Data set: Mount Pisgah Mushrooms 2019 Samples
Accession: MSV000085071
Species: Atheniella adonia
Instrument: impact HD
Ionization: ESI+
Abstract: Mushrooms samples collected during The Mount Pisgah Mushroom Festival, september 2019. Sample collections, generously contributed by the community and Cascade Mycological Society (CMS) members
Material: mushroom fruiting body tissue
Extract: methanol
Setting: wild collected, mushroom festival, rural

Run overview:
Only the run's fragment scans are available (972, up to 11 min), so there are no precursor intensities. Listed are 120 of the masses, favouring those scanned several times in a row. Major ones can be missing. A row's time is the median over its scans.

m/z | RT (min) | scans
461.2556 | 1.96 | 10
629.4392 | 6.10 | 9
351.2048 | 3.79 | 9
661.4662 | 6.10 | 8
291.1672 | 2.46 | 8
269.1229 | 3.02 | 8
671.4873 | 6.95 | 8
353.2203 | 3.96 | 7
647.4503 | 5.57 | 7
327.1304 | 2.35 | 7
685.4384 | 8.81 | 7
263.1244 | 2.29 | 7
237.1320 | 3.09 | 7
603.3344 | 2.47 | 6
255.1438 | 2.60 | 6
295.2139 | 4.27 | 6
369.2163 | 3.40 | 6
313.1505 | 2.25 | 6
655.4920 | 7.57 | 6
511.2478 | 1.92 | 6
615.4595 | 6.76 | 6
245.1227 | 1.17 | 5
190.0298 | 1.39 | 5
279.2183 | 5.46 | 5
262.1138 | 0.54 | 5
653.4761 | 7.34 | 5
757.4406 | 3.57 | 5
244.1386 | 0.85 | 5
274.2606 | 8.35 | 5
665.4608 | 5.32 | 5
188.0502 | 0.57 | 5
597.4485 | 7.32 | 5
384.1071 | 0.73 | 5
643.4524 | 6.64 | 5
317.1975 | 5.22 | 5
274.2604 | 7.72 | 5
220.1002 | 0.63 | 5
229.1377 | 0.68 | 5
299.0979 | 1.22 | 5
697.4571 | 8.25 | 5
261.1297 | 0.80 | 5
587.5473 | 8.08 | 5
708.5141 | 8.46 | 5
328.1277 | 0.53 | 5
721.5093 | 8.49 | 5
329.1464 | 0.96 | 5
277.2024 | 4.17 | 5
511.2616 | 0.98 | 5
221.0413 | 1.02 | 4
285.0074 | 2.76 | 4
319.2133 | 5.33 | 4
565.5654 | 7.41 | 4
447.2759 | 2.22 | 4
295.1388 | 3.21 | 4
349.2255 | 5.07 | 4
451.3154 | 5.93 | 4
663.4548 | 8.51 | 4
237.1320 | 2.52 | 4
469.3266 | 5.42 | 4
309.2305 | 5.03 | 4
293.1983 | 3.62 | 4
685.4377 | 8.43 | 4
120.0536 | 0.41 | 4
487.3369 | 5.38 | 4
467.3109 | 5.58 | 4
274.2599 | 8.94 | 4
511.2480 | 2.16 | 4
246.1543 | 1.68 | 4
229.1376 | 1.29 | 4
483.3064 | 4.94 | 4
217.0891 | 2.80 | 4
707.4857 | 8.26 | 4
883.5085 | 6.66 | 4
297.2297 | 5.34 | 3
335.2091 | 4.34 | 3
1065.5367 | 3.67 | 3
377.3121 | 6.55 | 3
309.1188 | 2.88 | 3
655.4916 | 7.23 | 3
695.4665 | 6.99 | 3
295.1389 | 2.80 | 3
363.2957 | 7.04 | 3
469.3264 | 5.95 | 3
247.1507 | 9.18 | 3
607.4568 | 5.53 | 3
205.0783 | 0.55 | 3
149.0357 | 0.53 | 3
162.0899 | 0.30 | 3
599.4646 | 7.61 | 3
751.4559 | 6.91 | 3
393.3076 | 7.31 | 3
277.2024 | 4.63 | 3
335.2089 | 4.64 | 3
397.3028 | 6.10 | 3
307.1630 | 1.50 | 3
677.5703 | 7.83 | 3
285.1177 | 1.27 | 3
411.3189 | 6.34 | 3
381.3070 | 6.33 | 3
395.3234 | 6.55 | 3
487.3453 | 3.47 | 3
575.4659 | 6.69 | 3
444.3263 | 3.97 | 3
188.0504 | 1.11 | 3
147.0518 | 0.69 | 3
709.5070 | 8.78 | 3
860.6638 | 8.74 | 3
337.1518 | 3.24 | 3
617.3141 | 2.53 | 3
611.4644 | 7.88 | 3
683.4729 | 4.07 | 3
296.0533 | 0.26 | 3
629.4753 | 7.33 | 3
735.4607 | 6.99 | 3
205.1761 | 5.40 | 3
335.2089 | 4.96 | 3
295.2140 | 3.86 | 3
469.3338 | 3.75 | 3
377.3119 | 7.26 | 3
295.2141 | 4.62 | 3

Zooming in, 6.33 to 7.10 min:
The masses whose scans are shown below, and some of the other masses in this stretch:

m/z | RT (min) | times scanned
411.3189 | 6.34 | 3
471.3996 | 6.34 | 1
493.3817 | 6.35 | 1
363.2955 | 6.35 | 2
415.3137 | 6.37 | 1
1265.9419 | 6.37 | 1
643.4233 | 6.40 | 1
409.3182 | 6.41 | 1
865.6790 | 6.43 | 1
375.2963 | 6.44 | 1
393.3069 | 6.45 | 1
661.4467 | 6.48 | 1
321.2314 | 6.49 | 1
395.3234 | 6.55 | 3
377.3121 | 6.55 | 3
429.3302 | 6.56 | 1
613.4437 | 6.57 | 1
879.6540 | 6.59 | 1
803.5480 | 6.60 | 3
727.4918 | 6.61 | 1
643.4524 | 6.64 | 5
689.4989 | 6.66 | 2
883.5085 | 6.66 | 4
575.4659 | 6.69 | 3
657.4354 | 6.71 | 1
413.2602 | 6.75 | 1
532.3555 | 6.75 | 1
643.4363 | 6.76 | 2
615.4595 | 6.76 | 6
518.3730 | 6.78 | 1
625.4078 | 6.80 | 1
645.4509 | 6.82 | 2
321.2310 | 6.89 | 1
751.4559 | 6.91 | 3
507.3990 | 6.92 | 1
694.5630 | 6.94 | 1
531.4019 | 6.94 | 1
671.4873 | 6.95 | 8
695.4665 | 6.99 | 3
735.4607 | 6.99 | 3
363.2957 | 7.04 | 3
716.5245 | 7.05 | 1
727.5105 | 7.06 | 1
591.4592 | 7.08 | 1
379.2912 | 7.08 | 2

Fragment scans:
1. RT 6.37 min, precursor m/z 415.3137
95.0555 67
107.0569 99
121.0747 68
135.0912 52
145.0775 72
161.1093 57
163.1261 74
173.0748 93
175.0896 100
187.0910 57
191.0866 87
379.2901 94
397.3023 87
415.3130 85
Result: Mass differences fit H2O to 397.3023, 2 H2O to 379.2901. Small ions: 135.0912 C8H11N2+. No formula scored well. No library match.

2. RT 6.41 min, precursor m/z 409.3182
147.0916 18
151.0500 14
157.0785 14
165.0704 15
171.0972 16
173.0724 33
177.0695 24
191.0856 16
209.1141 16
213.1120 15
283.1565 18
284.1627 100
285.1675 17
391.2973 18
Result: Small ions: 147.0916 C9H11N2+. No formula scored well. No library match.

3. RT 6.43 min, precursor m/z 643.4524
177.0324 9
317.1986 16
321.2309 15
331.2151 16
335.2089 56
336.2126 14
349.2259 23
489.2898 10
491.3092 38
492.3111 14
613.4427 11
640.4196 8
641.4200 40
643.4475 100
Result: Mass differences fit CH2O to 613.4427. No formula scored well. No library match.

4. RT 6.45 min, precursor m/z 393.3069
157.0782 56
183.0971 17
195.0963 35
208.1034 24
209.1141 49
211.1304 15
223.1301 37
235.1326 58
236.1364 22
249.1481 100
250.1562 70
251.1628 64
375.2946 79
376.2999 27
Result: Mass differences fit H2O to 375.2946. No formula scored well. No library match.

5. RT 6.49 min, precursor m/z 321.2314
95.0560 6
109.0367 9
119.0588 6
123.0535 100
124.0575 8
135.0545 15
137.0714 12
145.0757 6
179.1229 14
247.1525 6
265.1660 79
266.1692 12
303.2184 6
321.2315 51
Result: No formula scored well. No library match.

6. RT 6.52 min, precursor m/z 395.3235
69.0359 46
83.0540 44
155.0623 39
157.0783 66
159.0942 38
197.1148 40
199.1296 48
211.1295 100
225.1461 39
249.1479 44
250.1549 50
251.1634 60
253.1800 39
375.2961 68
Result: No formula scored well. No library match.

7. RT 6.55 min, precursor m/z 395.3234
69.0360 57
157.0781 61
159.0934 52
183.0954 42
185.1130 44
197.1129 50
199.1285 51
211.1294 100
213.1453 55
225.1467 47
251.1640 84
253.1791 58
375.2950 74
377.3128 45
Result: Mass differences fit H2O to 377.3128. No formula scored well. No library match.

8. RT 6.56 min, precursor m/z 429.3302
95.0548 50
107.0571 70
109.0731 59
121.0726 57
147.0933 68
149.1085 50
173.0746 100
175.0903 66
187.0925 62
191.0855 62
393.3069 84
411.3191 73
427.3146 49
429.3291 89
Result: Mass differences fit H2O to 411.3191, 2 H2O to 393.3069. No formula scored well. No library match.

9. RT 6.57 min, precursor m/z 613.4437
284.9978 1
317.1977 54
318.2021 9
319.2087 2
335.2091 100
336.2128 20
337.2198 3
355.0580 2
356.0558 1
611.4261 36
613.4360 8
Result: Best ion formula, uncertain: C38H61O6+. A better scan would help confirm this. Some main peaks are unassigned, so the spectrum may be mixed.

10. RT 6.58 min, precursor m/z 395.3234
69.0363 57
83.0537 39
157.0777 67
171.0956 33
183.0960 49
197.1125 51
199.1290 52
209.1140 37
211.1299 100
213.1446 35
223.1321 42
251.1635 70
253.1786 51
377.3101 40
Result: No formula scored well. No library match.

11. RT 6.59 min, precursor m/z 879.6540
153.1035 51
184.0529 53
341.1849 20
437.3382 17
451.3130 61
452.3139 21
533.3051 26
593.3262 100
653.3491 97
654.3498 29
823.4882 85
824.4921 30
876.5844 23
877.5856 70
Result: No formula scored well. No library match.

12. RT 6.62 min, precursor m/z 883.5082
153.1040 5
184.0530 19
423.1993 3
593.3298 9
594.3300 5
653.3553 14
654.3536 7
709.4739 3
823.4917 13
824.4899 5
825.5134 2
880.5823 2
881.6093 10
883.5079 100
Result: No formula scored well. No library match.

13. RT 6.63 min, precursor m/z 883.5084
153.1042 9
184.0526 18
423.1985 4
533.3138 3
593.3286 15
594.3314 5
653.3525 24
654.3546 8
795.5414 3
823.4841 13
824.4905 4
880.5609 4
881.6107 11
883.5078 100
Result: Mass differences fit C2H4O2 to 823.4841. No formula scored well. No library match.

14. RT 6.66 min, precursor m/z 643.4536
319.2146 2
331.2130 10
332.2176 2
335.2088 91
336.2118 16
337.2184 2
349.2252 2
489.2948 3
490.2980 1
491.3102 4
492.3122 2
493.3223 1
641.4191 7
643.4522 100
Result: Best ion formula, uncertain: C37H64NaO7+. A better scan would help confirm this.

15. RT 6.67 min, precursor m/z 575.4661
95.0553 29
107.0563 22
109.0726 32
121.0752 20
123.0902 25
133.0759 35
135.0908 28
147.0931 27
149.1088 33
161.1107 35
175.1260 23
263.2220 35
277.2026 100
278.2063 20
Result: Small ions: 135.0908 C8H11N2+, 133.0759 C8H9N2+, 121.0752 C7H9N2+. No formula scored well. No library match.

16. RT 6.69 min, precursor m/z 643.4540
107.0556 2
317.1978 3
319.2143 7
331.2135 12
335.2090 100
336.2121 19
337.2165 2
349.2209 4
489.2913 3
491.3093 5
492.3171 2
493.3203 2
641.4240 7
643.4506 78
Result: Best ion formula, uncertain: C37H64NaO7+. A better scan would help confirm this.

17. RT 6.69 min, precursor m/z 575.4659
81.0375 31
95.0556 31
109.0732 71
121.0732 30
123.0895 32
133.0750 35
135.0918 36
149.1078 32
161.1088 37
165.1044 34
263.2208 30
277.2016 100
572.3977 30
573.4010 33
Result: Small ions: 135.0918 C8H11N2+. No formula scored well. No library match.

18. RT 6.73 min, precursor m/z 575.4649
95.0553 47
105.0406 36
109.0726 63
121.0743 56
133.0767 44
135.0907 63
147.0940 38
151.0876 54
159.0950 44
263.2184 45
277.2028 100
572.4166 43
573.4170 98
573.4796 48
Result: No formula scored well. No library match.

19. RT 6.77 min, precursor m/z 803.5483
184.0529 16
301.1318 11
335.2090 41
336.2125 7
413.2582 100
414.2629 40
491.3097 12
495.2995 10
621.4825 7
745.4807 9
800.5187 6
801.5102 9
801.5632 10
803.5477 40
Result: Best ion formula, uncertain: C48H76NaO8+.

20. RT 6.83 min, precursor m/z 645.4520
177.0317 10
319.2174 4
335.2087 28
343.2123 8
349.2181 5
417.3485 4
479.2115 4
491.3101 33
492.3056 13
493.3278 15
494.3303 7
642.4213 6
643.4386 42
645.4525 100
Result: No formula scored well. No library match.

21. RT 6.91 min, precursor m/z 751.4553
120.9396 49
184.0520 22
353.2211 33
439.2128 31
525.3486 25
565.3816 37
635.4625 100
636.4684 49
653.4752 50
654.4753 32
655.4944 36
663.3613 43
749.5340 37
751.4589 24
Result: Best ion formula, uncertain: C39H69NaO10P+. Another ion of the same compound would help confirm this.

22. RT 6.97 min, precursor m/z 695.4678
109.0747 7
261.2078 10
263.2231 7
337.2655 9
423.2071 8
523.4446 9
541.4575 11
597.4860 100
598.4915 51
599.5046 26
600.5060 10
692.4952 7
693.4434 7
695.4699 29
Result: Best ion formula, uncertain: C39H68O8P+. Confidence 0.60.
Assigned peaks:
- 263.2231: C14H31O4+
- 597.4860: C39H65O4+ loss of H3PO4
- 599.5046: C39H67O4+ loss of HO4P
- 695.4699: precursor

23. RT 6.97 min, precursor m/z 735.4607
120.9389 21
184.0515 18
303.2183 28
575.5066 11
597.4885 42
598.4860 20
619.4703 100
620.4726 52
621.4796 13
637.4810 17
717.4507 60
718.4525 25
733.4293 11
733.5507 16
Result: Best ion formula, uncertain: C39H69NaO9P+. A better scan would help confirm this.

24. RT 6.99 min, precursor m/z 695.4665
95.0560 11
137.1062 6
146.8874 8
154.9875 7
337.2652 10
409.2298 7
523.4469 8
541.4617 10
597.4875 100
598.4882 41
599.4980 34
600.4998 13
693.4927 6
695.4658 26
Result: Likely the lipid PA 34:2 (C37H69O8P, [M+Na]+). A better scan would help confirm this. Confidence 0.83.
Assigned peaks:
- 154.9875: C4H5NaO3P+
- 597.4875: C37H66NaO4+ loss of H3PO4
- 599.4980: C37H68NaO4+ loss of HO4P
- 695.4658: precursor

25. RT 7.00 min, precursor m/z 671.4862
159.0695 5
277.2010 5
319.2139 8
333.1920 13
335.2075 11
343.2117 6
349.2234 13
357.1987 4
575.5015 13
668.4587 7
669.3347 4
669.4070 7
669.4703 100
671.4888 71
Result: Ranked ion formulas (unconfirmed): C36H67N2O9+, score 0.27. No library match.

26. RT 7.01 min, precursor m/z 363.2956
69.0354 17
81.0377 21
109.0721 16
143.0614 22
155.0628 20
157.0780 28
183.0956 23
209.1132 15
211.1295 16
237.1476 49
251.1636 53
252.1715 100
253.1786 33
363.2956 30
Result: No formula scored well. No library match.

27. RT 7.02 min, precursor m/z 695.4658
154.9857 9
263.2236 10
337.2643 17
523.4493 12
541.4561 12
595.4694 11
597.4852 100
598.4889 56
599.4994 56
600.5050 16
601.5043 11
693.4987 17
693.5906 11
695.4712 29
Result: Best ion formula, uncertain: C39H68O8P+.

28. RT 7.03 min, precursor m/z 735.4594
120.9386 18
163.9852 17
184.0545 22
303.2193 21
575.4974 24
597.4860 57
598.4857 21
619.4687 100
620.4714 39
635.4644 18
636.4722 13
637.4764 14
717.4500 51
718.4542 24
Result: Best ion formula, uncertain: C39H69NaO9P+. A better scan would help confirm this.

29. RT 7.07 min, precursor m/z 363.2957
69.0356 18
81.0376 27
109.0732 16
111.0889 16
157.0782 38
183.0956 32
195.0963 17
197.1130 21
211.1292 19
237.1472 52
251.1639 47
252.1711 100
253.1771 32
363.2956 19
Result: No formula scored well. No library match.

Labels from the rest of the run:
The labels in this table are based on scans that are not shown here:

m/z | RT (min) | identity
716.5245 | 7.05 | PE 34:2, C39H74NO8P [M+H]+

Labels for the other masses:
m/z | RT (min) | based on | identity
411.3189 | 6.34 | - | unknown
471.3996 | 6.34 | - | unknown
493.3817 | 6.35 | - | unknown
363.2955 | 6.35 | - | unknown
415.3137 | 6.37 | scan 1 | unknown
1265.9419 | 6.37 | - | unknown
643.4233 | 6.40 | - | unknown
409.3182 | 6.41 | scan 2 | unknown
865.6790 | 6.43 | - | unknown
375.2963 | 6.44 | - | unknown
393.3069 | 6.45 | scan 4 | unknown
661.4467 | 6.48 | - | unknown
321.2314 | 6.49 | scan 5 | unknown
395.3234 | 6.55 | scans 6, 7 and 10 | unknown
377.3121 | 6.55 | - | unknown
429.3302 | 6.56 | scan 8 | unknown
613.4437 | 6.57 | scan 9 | tentatively C38H61O6+ (the spectrum may be mixed)
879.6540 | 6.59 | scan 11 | unknown
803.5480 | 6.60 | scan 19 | tentatively C48H76NaO8+
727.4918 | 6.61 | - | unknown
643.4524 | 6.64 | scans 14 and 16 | tentatively C37H64NaO7+
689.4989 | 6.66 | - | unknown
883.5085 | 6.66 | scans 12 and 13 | unknown
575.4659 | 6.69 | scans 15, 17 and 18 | unknown
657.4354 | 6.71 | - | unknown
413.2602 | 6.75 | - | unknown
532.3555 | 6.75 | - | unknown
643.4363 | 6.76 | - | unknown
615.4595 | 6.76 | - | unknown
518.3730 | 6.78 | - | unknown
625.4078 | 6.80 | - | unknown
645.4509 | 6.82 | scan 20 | unknown
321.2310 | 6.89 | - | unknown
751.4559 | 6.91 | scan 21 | tentatively C39H69NaO10P+
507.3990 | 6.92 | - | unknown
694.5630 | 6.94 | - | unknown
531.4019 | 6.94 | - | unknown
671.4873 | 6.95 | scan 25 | unknown
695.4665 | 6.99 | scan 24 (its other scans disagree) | likely PA 34:2, C37H69O8P [M+Na]+
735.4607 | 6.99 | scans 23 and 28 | tentatively C39H69NaO9P+
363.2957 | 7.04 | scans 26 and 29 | unknown
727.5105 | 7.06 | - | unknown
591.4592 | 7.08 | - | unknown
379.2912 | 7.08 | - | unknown